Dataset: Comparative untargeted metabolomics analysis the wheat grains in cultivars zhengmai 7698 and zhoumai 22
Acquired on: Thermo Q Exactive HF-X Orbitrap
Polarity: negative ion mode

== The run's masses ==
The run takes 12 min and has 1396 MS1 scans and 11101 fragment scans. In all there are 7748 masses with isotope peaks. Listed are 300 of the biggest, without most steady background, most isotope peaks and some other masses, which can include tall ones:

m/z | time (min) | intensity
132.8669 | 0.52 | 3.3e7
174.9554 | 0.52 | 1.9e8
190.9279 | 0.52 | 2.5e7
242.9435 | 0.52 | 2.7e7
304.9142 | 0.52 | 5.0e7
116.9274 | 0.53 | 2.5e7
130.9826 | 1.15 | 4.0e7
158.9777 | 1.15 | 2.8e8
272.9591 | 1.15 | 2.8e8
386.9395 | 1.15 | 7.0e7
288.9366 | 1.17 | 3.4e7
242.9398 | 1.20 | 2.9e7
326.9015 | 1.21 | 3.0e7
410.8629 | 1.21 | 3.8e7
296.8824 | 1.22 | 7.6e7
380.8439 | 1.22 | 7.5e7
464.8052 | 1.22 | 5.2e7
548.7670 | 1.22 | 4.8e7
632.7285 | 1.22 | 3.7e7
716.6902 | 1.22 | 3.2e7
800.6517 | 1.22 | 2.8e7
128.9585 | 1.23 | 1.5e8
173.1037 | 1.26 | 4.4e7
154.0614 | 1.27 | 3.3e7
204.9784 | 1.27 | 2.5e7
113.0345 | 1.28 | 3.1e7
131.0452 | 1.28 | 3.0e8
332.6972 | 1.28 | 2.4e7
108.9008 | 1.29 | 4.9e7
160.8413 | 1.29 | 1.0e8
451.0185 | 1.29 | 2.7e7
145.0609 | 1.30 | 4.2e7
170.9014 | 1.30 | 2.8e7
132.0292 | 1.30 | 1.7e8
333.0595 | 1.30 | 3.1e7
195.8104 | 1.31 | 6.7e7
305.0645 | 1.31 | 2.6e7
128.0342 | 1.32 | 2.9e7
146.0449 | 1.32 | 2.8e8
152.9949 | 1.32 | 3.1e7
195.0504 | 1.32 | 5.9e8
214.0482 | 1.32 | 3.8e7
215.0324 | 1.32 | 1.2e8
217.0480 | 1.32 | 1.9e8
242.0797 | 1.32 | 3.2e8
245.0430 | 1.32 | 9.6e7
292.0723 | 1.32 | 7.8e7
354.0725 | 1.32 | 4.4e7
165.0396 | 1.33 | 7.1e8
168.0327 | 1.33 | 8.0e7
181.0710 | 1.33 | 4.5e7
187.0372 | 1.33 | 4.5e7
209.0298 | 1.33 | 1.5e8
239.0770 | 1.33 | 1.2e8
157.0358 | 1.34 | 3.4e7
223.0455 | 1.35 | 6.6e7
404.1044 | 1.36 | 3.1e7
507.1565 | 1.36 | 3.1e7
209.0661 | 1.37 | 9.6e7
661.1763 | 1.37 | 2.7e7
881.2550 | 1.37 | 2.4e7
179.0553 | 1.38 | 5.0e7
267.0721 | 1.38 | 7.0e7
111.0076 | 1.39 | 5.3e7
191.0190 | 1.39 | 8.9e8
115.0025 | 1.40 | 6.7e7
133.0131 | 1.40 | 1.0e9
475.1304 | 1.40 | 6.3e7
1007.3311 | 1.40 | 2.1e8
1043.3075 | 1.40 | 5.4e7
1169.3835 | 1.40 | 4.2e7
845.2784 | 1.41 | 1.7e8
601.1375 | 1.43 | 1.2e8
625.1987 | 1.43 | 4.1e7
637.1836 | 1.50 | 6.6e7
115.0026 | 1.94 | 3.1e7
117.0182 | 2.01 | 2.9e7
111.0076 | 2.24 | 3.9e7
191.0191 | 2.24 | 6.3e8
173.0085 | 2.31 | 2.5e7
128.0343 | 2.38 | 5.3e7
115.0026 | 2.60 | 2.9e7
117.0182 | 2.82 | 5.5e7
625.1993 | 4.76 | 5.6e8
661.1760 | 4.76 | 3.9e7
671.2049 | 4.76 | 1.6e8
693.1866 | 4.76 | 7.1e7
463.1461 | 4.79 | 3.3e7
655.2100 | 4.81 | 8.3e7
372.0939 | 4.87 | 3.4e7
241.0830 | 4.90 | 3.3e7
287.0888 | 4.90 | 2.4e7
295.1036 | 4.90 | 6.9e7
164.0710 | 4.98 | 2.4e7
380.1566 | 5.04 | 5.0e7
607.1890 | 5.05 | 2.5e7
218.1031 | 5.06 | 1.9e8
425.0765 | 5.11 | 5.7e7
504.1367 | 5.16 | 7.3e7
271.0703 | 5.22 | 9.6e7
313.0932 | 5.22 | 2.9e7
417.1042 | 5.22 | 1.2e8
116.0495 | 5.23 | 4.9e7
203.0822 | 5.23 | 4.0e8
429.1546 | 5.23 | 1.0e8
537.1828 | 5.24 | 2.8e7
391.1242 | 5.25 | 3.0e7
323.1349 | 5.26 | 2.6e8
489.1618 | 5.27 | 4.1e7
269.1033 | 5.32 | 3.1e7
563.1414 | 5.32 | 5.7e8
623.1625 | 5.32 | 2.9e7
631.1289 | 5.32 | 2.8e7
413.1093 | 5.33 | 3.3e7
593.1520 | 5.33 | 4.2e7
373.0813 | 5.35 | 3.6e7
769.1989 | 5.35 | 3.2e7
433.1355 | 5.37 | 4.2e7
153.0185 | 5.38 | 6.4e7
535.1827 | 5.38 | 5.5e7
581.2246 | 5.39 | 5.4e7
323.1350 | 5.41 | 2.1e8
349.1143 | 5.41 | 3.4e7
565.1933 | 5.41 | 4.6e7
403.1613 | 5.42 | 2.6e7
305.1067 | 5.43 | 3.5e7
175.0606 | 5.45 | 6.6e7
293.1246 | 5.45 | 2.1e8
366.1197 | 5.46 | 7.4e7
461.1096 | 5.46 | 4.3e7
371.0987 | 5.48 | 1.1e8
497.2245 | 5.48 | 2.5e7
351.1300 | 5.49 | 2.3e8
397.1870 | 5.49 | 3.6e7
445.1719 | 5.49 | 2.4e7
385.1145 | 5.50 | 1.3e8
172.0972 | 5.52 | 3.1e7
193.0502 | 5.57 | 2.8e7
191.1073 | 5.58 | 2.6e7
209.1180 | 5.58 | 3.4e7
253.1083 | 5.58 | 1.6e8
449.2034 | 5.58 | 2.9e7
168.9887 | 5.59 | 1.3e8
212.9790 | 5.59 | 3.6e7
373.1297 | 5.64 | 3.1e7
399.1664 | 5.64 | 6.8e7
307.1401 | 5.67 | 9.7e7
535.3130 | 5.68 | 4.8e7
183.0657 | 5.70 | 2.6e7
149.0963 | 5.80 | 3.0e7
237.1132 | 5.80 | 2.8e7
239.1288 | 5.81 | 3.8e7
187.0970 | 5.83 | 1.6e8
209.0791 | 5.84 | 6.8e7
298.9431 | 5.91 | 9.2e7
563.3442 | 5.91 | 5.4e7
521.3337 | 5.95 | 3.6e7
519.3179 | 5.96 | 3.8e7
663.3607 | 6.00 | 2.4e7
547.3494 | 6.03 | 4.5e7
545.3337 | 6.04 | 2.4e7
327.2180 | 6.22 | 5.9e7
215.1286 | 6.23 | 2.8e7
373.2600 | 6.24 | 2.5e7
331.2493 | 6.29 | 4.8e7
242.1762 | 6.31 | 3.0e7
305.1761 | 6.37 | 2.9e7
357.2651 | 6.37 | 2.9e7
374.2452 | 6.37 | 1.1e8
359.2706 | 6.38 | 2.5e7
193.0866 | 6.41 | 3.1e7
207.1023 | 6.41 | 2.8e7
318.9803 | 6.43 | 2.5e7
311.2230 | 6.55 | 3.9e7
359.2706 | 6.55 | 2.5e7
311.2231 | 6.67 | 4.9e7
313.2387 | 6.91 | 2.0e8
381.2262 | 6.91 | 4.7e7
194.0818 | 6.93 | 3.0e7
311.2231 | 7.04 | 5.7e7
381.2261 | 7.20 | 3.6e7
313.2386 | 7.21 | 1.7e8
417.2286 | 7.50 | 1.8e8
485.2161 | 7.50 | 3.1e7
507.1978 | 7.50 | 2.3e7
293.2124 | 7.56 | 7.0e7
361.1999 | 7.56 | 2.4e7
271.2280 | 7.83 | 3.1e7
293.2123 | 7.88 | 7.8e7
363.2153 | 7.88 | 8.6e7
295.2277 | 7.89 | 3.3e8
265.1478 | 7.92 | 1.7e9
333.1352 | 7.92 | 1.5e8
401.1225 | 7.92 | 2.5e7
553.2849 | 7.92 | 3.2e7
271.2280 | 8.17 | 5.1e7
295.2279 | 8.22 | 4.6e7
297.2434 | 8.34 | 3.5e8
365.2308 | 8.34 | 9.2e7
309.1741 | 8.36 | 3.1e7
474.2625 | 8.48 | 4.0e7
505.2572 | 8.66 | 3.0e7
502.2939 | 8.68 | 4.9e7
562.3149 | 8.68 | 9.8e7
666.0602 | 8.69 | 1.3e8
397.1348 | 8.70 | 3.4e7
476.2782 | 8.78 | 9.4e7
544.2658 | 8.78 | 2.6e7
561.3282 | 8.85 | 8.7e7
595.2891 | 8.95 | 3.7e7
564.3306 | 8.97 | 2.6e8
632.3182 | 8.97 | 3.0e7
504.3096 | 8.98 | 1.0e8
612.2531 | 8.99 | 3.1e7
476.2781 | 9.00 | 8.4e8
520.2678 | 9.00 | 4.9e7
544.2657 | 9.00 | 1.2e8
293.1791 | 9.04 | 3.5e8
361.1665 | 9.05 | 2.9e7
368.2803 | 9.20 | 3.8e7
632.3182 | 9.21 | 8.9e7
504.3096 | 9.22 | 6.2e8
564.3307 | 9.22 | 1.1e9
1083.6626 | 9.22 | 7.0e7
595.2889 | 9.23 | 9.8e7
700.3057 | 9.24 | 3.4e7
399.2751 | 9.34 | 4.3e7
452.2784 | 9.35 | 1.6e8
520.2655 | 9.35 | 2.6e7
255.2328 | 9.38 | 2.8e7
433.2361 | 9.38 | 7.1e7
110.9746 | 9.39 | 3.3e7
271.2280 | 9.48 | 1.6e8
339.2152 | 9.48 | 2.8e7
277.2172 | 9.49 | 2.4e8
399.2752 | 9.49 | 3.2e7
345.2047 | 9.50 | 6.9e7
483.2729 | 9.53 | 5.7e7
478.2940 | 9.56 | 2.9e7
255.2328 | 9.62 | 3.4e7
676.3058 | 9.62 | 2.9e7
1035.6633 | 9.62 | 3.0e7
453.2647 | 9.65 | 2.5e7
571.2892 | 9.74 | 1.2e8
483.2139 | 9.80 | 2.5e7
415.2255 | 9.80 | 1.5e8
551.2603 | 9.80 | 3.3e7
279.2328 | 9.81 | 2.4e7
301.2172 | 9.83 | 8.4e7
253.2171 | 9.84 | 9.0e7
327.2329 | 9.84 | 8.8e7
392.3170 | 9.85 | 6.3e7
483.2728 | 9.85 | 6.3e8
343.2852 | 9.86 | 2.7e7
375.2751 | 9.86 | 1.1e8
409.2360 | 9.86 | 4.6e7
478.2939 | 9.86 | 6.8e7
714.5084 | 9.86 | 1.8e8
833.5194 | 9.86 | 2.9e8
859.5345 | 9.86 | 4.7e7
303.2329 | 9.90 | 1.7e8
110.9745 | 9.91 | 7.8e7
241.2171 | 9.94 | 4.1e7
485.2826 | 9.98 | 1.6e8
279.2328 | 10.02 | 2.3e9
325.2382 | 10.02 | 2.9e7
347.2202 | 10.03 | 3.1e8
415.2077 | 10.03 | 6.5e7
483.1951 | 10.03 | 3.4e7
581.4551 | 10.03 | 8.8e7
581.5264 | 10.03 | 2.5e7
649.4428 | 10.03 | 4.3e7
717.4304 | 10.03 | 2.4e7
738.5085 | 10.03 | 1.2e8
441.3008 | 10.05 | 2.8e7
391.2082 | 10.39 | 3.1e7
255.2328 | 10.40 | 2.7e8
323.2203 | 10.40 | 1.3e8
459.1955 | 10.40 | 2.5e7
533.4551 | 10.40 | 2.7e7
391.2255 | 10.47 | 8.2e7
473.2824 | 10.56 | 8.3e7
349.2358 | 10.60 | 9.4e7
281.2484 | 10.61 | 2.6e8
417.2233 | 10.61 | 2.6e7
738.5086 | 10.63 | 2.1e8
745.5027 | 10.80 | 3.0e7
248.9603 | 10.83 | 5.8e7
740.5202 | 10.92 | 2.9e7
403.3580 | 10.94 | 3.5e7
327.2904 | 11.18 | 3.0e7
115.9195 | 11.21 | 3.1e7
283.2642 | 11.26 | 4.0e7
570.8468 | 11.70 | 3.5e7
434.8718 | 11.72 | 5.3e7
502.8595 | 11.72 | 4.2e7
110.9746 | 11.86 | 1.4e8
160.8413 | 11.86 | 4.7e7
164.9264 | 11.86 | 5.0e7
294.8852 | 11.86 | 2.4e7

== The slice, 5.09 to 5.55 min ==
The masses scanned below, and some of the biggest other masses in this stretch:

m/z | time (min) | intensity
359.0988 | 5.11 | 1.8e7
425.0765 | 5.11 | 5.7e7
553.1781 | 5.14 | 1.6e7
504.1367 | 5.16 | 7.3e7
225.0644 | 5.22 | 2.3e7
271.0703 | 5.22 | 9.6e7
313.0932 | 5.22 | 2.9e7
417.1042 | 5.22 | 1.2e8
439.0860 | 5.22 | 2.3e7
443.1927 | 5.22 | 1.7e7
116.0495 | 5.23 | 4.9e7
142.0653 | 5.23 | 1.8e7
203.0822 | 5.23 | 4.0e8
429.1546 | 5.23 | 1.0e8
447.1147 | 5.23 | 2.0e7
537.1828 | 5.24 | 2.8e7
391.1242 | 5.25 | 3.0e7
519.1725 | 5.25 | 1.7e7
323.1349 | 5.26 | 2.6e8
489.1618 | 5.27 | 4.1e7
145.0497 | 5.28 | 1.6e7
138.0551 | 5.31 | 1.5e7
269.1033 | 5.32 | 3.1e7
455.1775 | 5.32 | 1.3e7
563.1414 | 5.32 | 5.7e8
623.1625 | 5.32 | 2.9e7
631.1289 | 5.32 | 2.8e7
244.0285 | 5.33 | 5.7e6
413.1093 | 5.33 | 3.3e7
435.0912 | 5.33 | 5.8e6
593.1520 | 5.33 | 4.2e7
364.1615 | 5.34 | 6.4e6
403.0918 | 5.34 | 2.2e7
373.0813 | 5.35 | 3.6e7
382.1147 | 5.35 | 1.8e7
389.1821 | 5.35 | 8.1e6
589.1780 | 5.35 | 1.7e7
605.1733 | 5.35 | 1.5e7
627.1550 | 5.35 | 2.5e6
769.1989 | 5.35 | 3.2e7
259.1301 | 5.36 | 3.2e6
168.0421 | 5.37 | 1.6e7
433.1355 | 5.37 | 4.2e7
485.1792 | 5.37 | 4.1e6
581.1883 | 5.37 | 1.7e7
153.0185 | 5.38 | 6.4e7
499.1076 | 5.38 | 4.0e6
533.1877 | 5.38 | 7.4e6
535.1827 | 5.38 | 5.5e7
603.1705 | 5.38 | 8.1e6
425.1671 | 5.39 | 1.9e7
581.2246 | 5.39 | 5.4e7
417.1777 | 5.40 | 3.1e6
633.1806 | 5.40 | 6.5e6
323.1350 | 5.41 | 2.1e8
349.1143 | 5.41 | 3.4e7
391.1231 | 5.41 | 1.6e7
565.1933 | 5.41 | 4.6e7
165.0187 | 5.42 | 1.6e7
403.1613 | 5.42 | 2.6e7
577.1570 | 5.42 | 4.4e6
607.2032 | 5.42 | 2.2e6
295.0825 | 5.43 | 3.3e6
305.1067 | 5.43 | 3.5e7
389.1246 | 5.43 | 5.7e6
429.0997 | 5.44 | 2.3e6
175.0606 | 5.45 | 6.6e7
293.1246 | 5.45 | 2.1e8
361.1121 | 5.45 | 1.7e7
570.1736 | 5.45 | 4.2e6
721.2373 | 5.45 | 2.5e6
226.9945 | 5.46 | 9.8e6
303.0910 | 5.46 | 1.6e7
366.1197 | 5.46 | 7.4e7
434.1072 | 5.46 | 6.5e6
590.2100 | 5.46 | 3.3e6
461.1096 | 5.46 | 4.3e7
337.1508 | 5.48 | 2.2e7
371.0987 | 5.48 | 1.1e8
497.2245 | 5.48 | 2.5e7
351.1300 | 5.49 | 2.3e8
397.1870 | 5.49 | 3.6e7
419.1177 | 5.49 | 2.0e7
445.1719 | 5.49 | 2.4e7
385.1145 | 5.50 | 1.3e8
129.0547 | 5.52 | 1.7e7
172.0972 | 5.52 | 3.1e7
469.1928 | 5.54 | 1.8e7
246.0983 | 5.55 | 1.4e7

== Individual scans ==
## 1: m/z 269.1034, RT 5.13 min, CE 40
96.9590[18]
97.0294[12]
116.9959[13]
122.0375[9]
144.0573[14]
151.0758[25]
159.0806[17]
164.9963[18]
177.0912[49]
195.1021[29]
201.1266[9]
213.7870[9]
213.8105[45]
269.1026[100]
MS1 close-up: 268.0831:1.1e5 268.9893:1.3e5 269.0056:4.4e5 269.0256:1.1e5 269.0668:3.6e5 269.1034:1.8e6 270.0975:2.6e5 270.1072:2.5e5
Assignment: Likely formula C13H18O6 ([M-H]-, ion C13H17O6-). This scan alone may not settle the call.
Assigned peaks:
- m/z 269.1026 C13H17O6- (precursor)
- m/z 195.1021 C11H15O3- (C2H2O3 lost)
- m/z 177.0912 C11H13O2- (C2H4O4 lost)
- m/z 159.0806 C11H11O-
- m/z 151.0758 C9H11O2-
- m/z 144.0573 C10H8O-•
- m/z 122.0375 C7H6O2-•
- m/z 97.0294 C5H5O2-

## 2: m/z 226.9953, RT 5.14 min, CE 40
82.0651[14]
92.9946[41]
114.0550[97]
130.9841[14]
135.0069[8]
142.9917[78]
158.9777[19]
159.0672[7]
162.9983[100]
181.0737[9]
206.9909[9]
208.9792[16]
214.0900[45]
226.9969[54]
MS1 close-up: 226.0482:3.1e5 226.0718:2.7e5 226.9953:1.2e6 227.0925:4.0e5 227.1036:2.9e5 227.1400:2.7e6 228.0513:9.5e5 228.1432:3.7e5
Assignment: The ion is C5H2F7O2-.
Assigned peaks:
- m/z 162.9983 C4HF6- (CHFO2 lost)
- m/z 142.9917 C4F5- (CH2F2O2 lost)
- m/z 92.9946 C3F3-

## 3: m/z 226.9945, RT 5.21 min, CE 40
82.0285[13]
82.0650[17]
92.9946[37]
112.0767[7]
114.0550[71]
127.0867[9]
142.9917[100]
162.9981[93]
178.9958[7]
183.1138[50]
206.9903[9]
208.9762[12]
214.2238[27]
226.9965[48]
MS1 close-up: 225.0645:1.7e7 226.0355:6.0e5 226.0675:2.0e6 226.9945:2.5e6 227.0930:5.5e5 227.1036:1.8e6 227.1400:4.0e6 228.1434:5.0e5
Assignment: The ion is C5H2F7O2-.
Assigned peaks:
- m/z 162.9981 C4HF6- (CHFO2 lost)
- m/z 142.9917 C4F5- (CH2F2O2 lost)
- m/z 92.9946 C3F3-

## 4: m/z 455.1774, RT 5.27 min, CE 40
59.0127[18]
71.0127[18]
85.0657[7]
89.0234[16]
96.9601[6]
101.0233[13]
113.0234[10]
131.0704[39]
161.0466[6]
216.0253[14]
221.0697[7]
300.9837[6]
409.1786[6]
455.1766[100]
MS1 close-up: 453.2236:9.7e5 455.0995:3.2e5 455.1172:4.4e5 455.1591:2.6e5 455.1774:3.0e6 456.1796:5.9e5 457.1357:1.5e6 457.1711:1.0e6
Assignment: The ion is C18H31O13-.
Assigned peaks:
- m/z 455.1766 C18H31O13- (precursor)
- m/z 216.0253 C8H8O7-•
- m/z 131.0704 C6H11O3-
- m/z 113.0234 C5H5O3-
- m/z 101.0233 C4H5O3-
- m/z 89.0234 C3H5O3-
- m/z 85.0657 C5H9O-
- m/z 71.0127 C3H3O2-
- m/z 59.0127 C2H3O2-

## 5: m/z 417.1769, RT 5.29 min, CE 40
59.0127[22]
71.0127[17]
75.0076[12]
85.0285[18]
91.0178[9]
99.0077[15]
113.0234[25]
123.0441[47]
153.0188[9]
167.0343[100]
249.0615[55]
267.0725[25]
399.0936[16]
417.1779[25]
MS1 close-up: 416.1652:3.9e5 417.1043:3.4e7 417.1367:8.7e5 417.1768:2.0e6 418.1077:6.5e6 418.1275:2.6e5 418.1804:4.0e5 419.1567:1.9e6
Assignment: Best ion formula, uncertain: C19H29O10-. Another ion of the same compound would help confirm this. The spectrum may be mixed.
Assigned peaks:
- m/z 417.1779 C19H29O10- (precursor)
- m/z 167.0343 C8H7O4-
- m/z 153.0188 C7H5O4-
- m/z 123.0441 C7H7O2-
- m/z 113.0234 C5H5O3-
- m/z 99.0077 C4H3O3-
- m/z 85.0285 C4H5O2-
- m/z 75.0076 C2H3O3-
- m/z 71.0127 C3H3O2-
- m/z 59.0127 C2H3O2-

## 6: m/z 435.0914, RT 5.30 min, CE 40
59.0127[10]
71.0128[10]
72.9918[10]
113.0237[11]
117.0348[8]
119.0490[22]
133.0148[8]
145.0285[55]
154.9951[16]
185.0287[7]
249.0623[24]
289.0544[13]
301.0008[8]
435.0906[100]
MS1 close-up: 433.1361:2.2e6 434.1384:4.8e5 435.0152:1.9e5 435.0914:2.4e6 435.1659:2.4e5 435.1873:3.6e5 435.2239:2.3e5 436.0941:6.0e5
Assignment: The ion is C18H20NaO11-. Another ion of the same compound would help confirm this.
Assigned peaks:
- m/z 435.0906 C18H20NaO11- (precursor)
- m/z 289.0544 C11H13O9-
- m/z 185.0287 C4H9O8-
- m/z 154.9951 C4H4NaO5-
- m/z 145.0285 C9H5O2-
- m/z 119.0490 C8H7O-
- m/z 113.0237 C5H5O3-
- m/z 72.9918 C2HO3-
- m/z 71.0128 C3H3O2-
- m/z 59.0127 C2H3O2-

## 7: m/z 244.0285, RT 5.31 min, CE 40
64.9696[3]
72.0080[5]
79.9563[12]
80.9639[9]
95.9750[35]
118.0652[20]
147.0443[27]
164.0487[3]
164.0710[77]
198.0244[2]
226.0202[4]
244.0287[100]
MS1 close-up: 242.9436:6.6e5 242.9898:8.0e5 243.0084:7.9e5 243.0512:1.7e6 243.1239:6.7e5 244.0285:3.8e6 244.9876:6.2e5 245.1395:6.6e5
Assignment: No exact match. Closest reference: 3-Phenyllactic acid sulfate, O=C(O)C(Cc1ccccc1)OS(=O)(=O)O ([M-H]- 245.0125), shifted by -0.9840 (+HN -O). (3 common, 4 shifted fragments) That gives C9H11NO5S ([M-H]-). The scaffold is a hypothesis.
Assigned peaks:
- m/z 244.0287 C9H10NO5S- (precursor)
- m/z 164.0710 C9H10NO2- (SO3 lost)
- m/z 147.0443 C9H7O2- (H3NO3S lost)
- m/z 118.0652 C8H8N-
- m/z 72.0080 C2H2NO2-

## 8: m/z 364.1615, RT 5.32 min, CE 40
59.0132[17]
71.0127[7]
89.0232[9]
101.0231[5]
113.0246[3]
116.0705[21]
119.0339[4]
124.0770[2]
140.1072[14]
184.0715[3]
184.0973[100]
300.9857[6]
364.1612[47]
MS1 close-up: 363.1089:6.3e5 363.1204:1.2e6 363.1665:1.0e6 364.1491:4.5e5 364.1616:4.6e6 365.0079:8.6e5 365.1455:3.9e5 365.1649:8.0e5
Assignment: Likely formula C15H27NO9 ([M-H]-, ion C15H26NO9-).
Assigned peaks:
- m/z 364.1612 C15H26NO9- (precursor)
- m/z 184.0973 C9H14NO3-
- m/z 140.1072 C8H14NO-
- m/z 119.0339 C4H7O4-
- m/z 116.0705 C5H10NO2-
- m/z 101.0231 C4H5O3-
- m/z 89.0232 C3H5O3-
- m/z 71.0127 C3H3O2-
- m/z 59.0132 C2H3O2-

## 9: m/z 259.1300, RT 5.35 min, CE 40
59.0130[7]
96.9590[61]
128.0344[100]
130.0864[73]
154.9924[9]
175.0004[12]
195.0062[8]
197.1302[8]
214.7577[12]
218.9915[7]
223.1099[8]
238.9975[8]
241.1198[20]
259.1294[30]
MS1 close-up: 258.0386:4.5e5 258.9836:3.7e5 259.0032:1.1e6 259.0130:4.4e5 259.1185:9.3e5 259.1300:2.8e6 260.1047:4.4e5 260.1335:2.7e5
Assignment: The ion is C11H19N2O5-. Likely class: Carboxylic acids and derivatives.
Assigned peaks:
- m/z 259.1294 C11H19N2O5- (precursor)
- m/z 130.0864 C6H12NO2-
- m/z 128.0344 C5H6NO3-
- m/z 59.0130 C2H3O2-

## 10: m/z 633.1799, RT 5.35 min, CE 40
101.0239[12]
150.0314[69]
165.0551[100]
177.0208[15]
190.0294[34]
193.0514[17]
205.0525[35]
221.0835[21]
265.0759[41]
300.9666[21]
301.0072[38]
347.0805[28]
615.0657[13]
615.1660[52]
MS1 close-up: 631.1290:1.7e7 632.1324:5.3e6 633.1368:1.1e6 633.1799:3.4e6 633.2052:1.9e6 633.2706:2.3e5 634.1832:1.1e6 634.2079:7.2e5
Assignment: Likely formula C28H36O15 ([M+Na-2H]-, ion C28H34NaO15-). Another ion of the same compound would help confirm this.
Assigned peaks:
- m/z 615.1660 C28H32NaO14- (H2O lost)
- m/z 165.0551 C9H9O3-
- m/z 150.0314 C8H6O3-•
- m/z 101.0239 C4H5O3-

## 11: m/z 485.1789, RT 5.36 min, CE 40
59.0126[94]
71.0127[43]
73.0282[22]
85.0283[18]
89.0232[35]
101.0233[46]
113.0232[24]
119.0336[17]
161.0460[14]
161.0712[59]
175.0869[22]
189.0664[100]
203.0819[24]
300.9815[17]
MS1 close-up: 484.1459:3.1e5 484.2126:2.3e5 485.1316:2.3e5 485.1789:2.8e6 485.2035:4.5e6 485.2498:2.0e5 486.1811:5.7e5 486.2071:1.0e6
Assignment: Likely formula C21H30N2O11 ([M-H]-, ion C21H29N2O11-).
Assigned peaks:
- m/z 203.0819 C11H11N2O2-
- m/z 189.0664 C10H9N2O2-
- m/z 175.0869 C10H11N2O-
- m/z 161.0712 C9H9N2O-
- m/z 119.0336 C4H7O4-
- m/z 113.0232 C5H5O3-
- m/z 101.0233 C4H5O3-
- m/z 89.0232 C3H5O3-
- m/z 85.0283 C4H5O2-
- m/z 73.0282 C3H5O2-
- m/z 71.0127 C3H3O2-
- m/z 59.0126 C2H3O2-

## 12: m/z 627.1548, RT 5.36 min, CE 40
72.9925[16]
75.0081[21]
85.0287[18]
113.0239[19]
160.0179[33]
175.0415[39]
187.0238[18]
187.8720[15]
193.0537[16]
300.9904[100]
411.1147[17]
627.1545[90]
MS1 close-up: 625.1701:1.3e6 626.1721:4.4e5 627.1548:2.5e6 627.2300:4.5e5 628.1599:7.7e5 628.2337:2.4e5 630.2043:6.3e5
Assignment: Unassigned.

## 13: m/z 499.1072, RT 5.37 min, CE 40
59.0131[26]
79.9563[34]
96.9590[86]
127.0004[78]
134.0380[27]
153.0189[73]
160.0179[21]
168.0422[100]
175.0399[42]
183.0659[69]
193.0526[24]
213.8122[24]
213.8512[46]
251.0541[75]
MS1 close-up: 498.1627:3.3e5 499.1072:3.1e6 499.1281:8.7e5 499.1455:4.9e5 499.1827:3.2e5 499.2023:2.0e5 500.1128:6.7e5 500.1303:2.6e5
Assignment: The ion is C19H22F3O12-. Likely class: Organooxygen compounds. Another ion of the same compound would help confirm this.
Assigned peaks:
- m/z 251.0541 C12H11O6-
- m/z 127.0004 C3H2F3O2-
- m/z 59.0131 C2H3O2-

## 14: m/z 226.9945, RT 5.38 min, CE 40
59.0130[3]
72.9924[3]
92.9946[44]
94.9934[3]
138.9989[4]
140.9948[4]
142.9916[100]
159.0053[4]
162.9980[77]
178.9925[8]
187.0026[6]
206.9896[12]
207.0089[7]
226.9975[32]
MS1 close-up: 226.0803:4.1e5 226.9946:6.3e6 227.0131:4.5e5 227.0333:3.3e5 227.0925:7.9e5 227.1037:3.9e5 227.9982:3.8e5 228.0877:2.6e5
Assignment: The ion is C5H2F7O2-.
Assigned peaks:
- m/z 178.9925 C4HF6O- (CHFO lost)
- m/z 162.9980 C4HF6- (CHFO2 lost)
- m/z 142.9916 C4F5- (CH2F2O2 lost)
- m/z 92.9946 C3F3-

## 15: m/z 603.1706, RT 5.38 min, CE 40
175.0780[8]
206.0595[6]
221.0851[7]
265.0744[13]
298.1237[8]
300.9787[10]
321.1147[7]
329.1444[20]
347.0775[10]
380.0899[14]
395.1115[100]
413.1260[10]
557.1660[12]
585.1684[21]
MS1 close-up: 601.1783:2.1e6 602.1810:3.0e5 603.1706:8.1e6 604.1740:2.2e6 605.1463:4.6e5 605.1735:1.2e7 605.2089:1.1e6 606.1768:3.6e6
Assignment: The ion is C27H32NaO14-. Another ion of the same compound would help confirm this.
Assigned peaks:
- m/z 395.1115 C22H19O7-
- m/z 329.1444 C12H25O10-
- m/z 321.1147 C11H22NaO9-
- m/z 300.9787 C8H6NaO11-

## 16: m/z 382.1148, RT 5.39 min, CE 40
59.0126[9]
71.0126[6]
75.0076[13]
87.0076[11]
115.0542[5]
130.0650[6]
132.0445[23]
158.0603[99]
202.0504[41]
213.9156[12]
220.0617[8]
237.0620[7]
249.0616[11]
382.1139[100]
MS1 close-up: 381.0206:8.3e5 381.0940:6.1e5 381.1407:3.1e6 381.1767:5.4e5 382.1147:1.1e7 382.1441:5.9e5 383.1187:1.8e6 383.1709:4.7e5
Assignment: Likely formula C17H21NO9 ([M-H]-, ion C17H20NO9-).
Assigned peaks:
- m/z 382.1139 C17H20NO9- (precursor)
- m/z 249.0616 C12H11NO5-•
- m/z 202.0504 C11H8NO3-
- m/z 158.0603 C10H8NO-
- m/z 132.0445 C8H6NO-
- m/z 130.0650 C9H8N-
- m/z 115.0542 C9H7-
- m/z 87.0076 C3H3O3-
- m/z 75.0076 C2H3O3-
- m/z 71.0126 C3H3O2-
- m/z 59.0126 C2H3O2-
Candidates for C17H21NO9 [M-H]-, with the chance of each:
- O=C(O)C(Cc1c[nH]c2ccc(O)cc12)OC1OC(CO)C(O)C(O)C1O (in silico), p=0.09
- O=C(O)C(CC1C(=O)Nc2ccccc21)OC1OC(CO)C(O)C(O)C1O (in silico), p=0.03
- none of these, p=0.88

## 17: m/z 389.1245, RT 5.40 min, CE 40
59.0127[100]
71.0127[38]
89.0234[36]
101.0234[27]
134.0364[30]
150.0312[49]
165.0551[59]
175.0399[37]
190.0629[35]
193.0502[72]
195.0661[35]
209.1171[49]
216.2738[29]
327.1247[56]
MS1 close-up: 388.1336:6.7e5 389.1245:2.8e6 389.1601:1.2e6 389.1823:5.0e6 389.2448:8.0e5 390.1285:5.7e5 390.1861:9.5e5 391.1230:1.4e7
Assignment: The ion is C20H21O8-.
Assigned peaks:
- m/z 209.1171 C12H17O3-
- m/z 193.0502 C10H9O4-
- m/z 190.0629 C11H10O3-•
- m/z 175.0399 C10H7O3-
- m/z 165.0551 C9H9O3-
- m/z 150.0312 C8H6O3-•
- m/z 134.0364 C8H6O2-•
- m/z 101.0234 C4H5O3-
- m/z 89.0234 C3H5O3-
- m/z 71.0127 C3H3O2-
- m/z 59.0127 C2H3O2-

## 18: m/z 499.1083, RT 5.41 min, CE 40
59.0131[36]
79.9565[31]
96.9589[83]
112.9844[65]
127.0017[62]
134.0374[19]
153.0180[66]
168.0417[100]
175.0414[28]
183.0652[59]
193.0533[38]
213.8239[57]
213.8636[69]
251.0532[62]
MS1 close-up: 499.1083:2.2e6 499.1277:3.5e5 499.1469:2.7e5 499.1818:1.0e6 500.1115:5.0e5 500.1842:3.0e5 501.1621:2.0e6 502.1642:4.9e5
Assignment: The ion is C19H22F3O12-. Likely class: Organooxygen compounds. Another ion of the same compound would help confirm this.
Assigned peaks:
- m/z 175.0414 C4H9F2O5-
- m/z 168.0417 C8H8O4-•
- m/z 153.0180 C7H5O4-
- m/z 112.9844 C2F3O2-
- m/z 59.0131 C2H3O2-

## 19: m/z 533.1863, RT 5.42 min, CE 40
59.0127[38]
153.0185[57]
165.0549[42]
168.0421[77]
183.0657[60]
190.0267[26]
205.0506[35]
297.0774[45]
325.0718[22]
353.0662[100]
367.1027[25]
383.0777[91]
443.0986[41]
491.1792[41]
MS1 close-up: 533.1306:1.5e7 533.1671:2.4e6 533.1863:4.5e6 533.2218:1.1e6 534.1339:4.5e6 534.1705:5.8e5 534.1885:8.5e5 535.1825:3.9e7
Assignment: Unknown. The spectrum may be mixed.

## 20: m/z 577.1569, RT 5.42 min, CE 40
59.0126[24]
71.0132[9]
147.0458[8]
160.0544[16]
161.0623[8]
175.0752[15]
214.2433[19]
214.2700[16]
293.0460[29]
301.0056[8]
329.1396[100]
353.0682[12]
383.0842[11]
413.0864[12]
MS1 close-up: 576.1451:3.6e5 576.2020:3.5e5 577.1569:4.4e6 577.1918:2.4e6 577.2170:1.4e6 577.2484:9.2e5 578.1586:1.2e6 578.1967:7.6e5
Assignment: The ion is C27H29O14-. The spectrum may be mixed.

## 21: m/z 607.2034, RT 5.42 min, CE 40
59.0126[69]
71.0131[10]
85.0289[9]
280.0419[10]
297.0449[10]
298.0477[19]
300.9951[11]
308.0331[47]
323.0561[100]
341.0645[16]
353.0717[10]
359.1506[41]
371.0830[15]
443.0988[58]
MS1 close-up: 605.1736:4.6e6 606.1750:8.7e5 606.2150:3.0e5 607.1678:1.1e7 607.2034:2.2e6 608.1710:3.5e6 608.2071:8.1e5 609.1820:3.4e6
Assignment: Not annotated. The spectrum may be mixed.

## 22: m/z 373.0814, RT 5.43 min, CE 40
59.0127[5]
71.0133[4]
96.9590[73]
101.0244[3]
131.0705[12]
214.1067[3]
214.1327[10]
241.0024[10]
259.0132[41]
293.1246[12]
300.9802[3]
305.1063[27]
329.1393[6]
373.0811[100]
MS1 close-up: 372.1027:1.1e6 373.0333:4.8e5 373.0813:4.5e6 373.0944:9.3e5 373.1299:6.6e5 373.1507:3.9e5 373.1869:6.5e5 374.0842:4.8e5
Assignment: Unknown.

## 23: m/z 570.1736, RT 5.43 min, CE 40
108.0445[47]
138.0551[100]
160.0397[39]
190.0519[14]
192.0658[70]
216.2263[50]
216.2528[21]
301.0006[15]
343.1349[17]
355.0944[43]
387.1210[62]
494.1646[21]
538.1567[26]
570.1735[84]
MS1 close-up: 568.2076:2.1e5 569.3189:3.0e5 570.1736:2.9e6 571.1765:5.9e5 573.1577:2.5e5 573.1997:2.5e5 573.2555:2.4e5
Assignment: Formula candidates: C27H28N3O11-, score 0.11.

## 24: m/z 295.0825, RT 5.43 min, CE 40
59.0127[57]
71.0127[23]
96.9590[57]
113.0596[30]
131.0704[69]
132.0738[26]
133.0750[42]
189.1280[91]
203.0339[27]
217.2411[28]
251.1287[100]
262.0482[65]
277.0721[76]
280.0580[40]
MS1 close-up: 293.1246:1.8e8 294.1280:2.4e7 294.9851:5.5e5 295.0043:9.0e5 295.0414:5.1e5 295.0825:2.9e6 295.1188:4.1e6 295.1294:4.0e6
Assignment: Best ion formula, uncertain: C14H15O7-. This scan alone may not settle the call. The spectrum may be mixed.

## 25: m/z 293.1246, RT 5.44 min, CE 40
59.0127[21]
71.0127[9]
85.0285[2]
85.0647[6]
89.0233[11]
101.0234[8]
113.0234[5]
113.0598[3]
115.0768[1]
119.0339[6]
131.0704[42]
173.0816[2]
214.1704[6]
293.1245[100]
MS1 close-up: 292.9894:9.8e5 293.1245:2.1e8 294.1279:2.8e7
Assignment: Formula candidates: C13H17N4O4-, score 0.08. Mass differences fit C6H10O5 to 131.0704.

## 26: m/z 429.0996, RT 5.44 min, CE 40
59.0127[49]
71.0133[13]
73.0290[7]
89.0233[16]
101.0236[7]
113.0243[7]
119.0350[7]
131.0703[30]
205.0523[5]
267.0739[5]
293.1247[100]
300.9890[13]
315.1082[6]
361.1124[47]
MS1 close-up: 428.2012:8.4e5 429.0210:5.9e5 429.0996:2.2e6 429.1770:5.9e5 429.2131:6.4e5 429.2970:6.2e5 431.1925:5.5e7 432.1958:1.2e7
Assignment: Unassigned. The spectrum may be mixed.

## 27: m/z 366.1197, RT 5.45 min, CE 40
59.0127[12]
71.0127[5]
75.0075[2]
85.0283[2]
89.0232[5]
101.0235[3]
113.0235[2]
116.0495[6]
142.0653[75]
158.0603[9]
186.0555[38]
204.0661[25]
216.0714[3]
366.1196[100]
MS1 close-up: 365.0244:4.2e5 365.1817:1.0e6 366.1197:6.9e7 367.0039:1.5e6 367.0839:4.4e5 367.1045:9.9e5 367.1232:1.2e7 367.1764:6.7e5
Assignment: Mass differences fit C6H10O5 to 204.0661, C6H12O6 to 186.0555.

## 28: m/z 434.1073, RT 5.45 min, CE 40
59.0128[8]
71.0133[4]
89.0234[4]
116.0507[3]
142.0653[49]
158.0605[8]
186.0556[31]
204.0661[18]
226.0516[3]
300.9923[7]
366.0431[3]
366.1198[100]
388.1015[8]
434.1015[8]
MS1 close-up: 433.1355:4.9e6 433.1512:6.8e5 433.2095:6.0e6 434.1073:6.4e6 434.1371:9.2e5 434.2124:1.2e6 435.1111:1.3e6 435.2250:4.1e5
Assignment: Best ion formula, uncertain: C18H21NNaO10-. Another ion of the same compound would help confirm this.

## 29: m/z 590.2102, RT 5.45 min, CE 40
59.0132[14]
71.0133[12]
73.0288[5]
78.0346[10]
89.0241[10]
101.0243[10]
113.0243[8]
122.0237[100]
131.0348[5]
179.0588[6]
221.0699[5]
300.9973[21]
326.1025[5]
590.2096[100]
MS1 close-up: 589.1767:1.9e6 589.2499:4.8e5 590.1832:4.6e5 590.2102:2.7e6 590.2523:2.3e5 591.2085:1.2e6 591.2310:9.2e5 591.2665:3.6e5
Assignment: Unassigned.

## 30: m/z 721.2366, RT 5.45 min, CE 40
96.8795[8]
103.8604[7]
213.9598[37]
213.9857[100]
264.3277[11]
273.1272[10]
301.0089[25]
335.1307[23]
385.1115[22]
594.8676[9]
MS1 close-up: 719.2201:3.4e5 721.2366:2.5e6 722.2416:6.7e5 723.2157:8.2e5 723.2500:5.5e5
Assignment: Formula candidates: C26H47N2O17P2-, score 0.15.

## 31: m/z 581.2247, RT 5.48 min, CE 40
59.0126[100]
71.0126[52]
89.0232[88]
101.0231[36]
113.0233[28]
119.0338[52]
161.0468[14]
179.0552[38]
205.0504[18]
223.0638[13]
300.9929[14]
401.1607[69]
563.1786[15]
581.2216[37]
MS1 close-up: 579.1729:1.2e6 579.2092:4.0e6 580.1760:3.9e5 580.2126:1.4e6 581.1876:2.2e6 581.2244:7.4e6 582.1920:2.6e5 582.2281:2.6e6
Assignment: Best ion formula, uncertain: C28H37O13-. This spectrum alone may not be enough to confirm it.
Assigned peaks:
- m/z 581.2216 C28H37O13- (precursor)
- m/z 179.0552 C6H11O6-
- m/z 119.0338 C4H7O4-
- m/z 113.0233 C5H5O3-
- m/z 101.0231 C4H5O3-
- m/z 89.0232 C3H5O3-
- m/z 71.0126 C3H3O2-
- m/z 59.0126 C2H3O2-

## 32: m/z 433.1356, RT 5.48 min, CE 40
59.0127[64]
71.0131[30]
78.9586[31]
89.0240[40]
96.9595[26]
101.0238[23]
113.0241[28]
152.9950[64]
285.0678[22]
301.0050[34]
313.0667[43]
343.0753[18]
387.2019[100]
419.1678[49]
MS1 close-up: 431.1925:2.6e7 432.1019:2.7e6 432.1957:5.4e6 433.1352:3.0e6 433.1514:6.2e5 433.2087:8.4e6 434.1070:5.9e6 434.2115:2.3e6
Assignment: Best ion formula, uncertain: C18H25O12-. The spectrum may be mixed.

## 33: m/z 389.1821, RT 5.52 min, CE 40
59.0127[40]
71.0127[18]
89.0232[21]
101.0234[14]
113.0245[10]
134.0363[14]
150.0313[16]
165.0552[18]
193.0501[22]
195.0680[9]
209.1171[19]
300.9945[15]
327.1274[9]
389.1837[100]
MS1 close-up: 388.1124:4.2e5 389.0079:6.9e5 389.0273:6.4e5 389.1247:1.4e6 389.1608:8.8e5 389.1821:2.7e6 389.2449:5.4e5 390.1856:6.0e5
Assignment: Mass differences fit C6H12O6 to 209.1171. The spectrum may be mixed.

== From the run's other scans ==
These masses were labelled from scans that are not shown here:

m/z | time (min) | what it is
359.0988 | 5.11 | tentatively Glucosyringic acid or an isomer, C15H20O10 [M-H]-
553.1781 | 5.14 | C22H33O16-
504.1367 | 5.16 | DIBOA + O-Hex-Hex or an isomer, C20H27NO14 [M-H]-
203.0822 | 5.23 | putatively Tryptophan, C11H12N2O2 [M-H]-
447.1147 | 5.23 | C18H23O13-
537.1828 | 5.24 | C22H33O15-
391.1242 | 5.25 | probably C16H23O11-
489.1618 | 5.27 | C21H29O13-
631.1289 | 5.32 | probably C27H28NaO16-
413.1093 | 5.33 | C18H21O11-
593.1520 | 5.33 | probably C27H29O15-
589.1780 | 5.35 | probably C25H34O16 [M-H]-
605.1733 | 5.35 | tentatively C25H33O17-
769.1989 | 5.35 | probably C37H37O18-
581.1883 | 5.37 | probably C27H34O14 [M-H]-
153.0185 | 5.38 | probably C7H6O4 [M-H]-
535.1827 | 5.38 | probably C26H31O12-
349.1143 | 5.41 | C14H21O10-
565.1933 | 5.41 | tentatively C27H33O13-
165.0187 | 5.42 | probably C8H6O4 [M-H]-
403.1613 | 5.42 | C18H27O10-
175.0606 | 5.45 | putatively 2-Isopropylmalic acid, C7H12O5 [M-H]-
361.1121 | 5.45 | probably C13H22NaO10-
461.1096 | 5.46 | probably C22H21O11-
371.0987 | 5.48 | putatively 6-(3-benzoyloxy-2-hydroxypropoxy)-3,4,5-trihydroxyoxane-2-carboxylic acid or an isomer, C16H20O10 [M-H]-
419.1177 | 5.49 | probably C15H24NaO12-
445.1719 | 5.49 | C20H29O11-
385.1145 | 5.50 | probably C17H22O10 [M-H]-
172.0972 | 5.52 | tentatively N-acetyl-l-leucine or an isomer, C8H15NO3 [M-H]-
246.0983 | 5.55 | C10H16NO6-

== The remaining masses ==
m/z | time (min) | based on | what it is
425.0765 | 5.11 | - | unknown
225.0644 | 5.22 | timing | probably [M+Na-2H]- of the molecule that gives 203.0822 (putatively Tryptophan)
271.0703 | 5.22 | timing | probably [M-H+HCOONa]- of the molecule that gives 203.0822 (putatively Tryptophan)
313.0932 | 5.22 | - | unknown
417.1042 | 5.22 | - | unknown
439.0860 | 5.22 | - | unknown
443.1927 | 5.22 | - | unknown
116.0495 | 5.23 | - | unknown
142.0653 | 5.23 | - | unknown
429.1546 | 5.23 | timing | probably [2M+Na-2H]- of the molecule that gives 203.0822 (putatively Tryptophan)
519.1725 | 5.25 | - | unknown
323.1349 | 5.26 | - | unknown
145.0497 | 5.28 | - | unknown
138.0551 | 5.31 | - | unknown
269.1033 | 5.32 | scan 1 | probably C13H18O6 [M-H]-
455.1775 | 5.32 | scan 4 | C18H31O13-
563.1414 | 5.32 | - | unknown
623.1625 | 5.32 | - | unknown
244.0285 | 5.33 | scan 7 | probably C9H11NO5S [M-H]-
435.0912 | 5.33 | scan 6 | probably C18H20NaO11-
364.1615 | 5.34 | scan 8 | probably C15H27NO9 [M-H]-
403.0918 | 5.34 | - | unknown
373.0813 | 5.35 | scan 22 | unknown
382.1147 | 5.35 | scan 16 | probably C17H21NO9 [M-H]-
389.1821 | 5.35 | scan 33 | unknown
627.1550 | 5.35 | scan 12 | unknown
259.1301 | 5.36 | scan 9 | C11H19N2O5-
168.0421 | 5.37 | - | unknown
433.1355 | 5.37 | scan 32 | tentatively C18H25O12- (the spectrum may be mixed)
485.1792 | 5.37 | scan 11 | probably C21H30N2O11 [M-H]-
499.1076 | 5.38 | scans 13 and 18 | probably C19H22F3O12-
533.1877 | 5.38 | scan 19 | unknown
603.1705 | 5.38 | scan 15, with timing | probably [M+Na-2H]- of the molecule that gives 581.1883 (C27H34O14)
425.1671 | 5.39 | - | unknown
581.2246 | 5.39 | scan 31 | tentatively C28H37O13-
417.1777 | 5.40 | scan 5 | tentatively C19H29O10- (the spectrum may be mixed)
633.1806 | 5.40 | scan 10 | probably C28H36O15 [M+Na-2H]-
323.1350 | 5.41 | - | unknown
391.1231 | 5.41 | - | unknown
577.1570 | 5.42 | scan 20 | probably C27H29O14- (the spectrum may be mixed)
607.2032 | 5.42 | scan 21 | unknown
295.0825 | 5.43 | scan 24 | tentatively C14H15O7- (the spectrum may be mixed)
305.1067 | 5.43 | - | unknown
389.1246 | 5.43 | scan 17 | C20H21O8-
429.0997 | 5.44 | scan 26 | unknown
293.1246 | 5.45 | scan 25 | unknown
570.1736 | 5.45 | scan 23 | unknown
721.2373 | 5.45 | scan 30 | unknown
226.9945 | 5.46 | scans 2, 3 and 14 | C5H2F7O2-
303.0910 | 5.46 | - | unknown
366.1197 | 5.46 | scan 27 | unknown
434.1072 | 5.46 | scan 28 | tentatively C18H21NNaO10-
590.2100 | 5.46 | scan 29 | unknown
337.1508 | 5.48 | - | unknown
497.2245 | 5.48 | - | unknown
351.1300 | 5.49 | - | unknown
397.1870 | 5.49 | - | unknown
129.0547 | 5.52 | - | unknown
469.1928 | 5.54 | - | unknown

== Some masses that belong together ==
- At 5.23 min, 4 masses probably come from one molecule, putatively Tryptophan (C11H12N2O2): 203.0822 [M-H]-, 225.0644 [M+Na-2H]-, 271.0703 [M-H+HCOONa]- and 429.1546 [2M+Na-2H]-.
- At 5.37 min, 2 masses probably come from one molecule, C27H34O14: 581.1883 [M-H]- and 603.1705 [M+Na-2H]-.